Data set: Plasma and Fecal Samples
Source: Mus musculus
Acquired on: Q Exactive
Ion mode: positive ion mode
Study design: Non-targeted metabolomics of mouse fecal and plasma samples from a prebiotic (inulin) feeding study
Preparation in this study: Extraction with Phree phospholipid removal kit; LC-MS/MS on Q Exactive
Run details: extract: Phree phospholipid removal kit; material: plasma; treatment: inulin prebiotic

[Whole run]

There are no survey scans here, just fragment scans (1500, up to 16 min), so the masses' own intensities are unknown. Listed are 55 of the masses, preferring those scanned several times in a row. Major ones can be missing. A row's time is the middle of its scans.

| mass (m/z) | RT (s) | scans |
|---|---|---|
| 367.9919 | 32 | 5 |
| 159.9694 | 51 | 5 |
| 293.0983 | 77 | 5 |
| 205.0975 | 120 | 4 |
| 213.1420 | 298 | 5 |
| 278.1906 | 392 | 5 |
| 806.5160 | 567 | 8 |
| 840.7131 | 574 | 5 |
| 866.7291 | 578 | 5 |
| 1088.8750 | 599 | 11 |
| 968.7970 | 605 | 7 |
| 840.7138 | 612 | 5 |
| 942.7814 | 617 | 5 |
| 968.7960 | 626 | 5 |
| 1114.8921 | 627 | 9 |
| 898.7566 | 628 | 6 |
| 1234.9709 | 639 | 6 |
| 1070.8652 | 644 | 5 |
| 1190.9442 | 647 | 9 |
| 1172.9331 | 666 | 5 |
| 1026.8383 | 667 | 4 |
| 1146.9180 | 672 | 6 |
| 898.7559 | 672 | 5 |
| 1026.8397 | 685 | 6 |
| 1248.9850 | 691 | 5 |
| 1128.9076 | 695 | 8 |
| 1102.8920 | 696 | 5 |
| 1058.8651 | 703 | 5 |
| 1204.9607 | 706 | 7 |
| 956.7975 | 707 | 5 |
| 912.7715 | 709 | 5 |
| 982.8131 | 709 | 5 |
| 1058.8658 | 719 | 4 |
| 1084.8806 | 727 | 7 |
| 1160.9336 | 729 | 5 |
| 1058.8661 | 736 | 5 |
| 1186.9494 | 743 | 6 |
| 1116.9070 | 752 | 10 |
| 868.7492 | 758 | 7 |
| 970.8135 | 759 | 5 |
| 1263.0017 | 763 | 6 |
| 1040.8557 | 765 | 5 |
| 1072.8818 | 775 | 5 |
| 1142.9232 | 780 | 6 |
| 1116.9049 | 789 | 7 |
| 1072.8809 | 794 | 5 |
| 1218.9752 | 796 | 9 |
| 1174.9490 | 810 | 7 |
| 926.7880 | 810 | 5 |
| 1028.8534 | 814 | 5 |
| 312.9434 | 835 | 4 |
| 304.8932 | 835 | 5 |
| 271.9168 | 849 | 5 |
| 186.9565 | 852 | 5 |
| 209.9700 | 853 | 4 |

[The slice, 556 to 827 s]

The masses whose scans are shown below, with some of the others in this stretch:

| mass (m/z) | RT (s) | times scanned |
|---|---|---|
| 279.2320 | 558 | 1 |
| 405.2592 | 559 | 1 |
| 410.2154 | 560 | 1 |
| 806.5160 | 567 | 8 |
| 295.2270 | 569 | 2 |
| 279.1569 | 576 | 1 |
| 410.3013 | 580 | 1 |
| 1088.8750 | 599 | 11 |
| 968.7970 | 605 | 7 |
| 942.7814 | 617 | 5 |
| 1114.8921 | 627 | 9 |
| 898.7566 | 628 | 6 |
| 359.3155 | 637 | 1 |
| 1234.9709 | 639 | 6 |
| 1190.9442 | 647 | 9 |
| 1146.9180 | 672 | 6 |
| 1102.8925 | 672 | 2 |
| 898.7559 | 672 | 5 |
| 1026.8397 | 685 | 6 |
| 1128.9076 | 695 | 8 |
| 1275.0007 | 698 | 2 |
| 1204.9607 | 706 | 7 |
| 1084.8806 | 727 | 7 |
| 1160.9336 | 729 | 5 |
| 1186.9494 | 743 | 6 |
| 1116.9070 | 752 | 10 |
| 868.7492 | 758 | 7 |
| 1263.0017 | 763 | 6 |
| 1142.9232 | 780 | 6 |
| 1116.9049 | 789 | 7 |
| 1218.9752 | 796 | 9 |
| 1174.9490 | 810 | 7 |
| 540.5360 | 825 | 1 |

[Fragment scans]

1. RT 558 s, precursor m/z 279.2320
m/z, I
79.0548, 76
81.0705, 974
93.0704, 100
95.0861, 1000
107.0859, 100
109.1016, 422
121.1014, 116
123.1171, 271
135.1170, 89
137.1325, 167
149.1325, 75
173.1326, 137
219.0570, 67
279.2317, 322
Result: Likely the lipid FA 18:3 (C18H30O2, [M+H]+).
Peaks: 79.0548 = C6H7+; 81.0705 = C6H9+ loss of C12H22O2; 93.0704 = C7H9+ loss of C11H22O2; 95.0861 = C7H11+ loss of C11H20O2; 107.0859 = C8H11+ loss of C10H20O2; 109.1016 = C8H13+ loss of C10H18O2; 121.1014 = C9H13+ loss of C9H18O2; 123.1171 = C9H15+ loss of C9H16O2; 135.1170 = C10H15+ loss of C8H16O2; 137.1325 = C10H17+ loss of C8H14O2; 149.1325 = C11H17+ loss of C7H14O2; 279.2317 = C18H31O2+ precursor

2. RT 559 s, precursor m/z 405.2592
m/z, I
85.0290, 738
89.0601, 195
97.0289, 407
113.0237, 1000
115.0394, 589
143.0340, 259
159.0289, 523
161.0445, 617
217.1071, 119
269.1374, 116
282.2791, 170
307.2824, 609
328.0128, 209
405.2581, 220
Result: Precursor loses H3PO4 to 307.2824. Fragments with one fitting formula: 161.0445 C6H9O5+, 159.0289 C6H7O5+, 143.0340 C6H7O4+, 115.0394 C5H7O3+, 113.0237 C5H5O3+, 97.0289 C5H5O2+, 89.0601 C4H9O2+. Commonly read as 89.0601 (polyethylene glycol unit), though other structures fit.

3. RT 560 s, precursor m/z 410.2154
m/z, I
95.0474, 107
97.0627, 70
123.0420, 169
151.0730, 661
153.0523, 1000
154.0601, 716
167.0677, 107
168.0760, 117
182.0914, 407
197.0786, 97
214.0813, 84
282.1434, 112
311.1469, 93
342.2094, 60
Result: Candidate ion formulas, none certain: C19H33NNaO7+, score 0.13.

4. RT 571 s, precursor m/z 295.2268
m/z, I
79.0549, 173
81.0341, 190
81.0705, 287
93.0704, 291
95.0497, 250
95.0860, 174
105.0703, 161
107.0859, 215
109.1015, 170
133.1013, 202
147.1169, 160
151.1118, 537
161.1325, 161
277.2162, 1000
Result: C18H31O3+; most likely C18H30O3 as [M+H]+. No structure assigned. Class: Fatty Acyls.
Peaks: 79.0549 = C6H7+; 81.0341 = C5H5O+; 81.0705 = C6H9+; 93.0704 = C7H9+; 95.0497 = C6H7O+; 95.0860 = C7H11+; 105.0703 = C8H9+ loss of C10H22O3; 107.0859 = C8H11+ loss of C10H20O3; 109.1015 = C8H13+ loss of C10H18O3; 133.1013 = C10H13+ loss of C8H18O3; 147.1169 = C11H15+ loss of C7H16O3; 151.1118 = C10H15O+ loss of C8H16O2; 161.1325 = C12H17+ loss of C6H14O3; 277.2162 = C18H29O2+ loss of H2O

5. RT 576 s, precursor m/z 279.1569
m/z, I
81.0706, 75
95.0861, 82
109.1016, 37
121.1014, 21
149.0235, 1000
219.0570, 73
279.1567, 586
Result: Tentative composition C14H24NaO4+.

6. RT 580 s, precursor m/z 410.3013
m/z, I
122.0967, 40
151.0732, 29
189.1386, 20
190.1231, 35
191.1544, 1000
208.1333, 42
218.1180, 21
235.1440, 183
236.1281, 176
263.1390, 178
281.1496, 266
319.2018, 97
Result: C22H40N3O4+; most likely C22H36N2O4 as [M+NH4]+. No structure assigned.
Peaks: 191.1544 = C12H19N2+; 208.1333 = C12H18NO2+; 235.1440 = C13H19N2O2+ loss of C9H21NO2; 236.1281 = C13H18NO3+ loss of C9H22N2O; 281.1496 = C14H21N2O4+ loss of C8H19N

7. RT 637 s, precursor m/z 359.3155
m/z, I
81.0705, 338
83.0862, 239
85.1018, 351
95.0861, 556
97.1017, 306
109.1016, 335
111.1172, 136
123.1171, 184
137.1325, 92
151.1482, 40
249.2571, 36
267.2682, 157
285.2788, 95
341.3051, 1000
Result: Likely the lipid MG 18:0 (C21H42O4, [M+H]+).
Peaks: 81.0705 = C6H9+; 83.0862 = C6H11+; 85.1018 = C6H13+; 95.0861 = C7H11+; 97.1017 = C7H13+; 109.1016 = C8H13+; 111.1172 = C8H15+; 123.1171 = C9H15+; 137.1325 = C10H17+; 267.2682 = C18H35O+ loss of C3H8O3; 285.2788 = C18H37O2+ loss of C3H6O2; 341.3051 = C21H41O3+ loss of H2O

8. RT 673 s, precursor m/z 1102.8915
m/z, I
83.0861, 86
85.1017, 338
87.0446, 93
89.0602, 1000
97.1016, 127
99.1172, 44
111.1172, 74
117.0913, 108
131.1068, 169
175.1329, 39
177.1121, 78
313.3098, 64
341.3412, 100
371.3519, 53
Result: Fragments with one fitting formula: 131.1068 C7H15O2+, 117.0913 C6H13O2+, 111.1172 C8H15+, 97.1016 C7H13+, 89.0602 C4H9O2+, 87.0446 C4H7O2+, 85.1017 C6H13+, 83.0861 C6H11+. Commonly read as 89.0602 (polyethylene glycol unit), though other structures fit.

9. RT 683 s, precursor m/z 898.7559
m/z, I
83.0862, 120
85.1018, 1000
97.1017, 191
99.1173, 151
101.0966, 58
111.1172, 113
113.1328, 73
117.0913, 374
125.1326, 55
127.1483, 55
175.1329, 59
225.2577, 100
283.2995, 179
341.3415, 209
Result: C49H104NO12+; most likely C49H100O12 as [M+NH4]+. No structure assigned.
Peaks: 83.0862 = C6H11+; 85.1018 = C6H13+; 97.1017 = C7H13+; 99.1173 = C7H15+; 101.0966 = C6H13O+; 111.1172 = C8H15+; 113.1328 = C8H17+; 117.0913 = C6H13O2+; 125.1326 = C9H17+; 127.1483 = C9H19+; 175.1329 = C9H19O3+; 225.2577 = C16H33+; 283.2995 = C19H39O+; 341.3415 = C22H45O2+
Possible structures for C49H100O12 [M+NH4]+ (probability): CCCCCCCCCCCCCCCCOCC(C)OCC(C)OCC(C)OCC(C)OCC(C)OCC(C)OCC(C)OCC(C)OCC(C)OCC(C)OCC(C)O (in silico): 0.16; other: 0.84

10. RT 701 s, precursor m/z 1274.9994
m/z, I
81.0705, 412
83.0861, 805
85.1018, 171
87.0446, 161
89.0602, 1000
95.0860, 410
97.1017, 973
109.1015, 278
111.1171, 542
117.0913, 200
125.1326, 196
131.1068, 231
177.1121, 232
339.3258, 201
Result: Fragments with one fitting formula: 131.1068 C7H15O2+, 125.1326 C9H17+, 117.0913 C6H13O2+, 111.1171 C8H15+, 109.1015 C8H13+, 97.1017 C7H13+, 95.0860 C7H11+, 89.0602 C4H9O2+, 87.0446 C4H7O2+, 85.1018 C6H13+. Commonly read as 89.0602 (polyethylene glycol unit), though other structures fit.

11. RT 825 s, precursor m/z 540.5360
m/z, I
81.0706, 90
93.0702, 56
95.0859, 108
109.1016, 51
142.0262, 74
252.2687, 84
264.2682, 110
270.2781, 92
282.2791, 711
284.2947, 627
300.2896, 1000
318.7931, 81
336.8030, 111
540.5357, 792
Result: Candidate ion formulas, none certain: C34H70NO3+, score 0.84. Top candidate: [M+H]+ of C34H69NO3. Under C34H70NO3+: fragment formulas: 300.2896 C18H38NO2+, 284.2947 C18H38NO+, 282.2791 C18H36NO+, 264.2682 C18H34N+, 252.2687 C17H34N+, 109.1016 C8H13+, 95.0859 C7H11+, 93.0702 C7H9+, 81.0706 C6H9+.

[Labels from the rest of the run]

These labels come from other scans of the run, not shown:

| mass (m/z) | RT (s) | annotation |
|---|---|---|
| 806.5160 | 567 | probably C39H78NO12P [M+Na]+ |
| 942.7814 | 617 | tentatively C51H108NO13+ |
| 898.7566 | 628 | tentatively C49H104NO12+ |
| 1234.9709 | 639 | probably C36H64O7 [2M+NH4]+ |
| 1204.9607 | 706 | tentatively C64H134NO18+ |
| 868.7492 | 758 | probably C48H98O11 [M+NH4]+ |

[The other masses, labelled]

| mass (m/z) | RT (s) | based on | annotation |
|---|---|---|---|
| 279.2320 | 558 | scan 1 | likely FA 18:3, C18H30O2 [M+H]+ |
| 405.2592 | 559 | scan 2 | not assigned |
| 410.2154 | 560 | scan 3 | not assigned |
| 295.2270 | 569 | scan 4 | probably C18H30O3 [M+H]+ |
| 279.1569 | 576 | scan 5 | tentatively C14H24NaO4+ |
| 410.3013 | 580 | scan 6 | probably C22H36N2O4 [M+NH4]+ |
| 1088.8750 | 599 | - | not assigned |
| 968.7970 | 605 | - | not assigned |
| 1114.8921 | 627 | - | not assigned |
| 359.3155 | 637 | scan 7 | likely MG 18:0, C21H42O4 [M+H]+ |
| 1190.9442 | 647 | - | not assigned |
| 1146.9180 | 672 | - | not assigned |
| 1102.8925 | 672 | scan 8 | not assigned |
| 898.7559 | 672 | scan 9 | probably C49H100O12 [M+NH4]+ |
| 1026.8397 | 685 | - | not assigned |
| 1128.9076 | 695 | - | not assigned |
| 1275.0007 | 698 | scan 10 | not assigned |
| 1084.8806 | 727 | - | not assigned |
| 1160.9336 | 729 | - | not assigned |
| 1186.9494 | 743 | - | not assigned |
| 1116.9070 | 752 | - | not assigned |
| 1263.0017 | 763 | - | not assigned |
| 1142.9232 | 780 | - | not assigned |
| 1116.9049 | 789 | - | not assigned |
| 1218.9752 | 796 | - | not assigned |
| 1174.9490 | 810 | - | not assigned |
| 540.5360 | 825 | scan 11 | not assigned |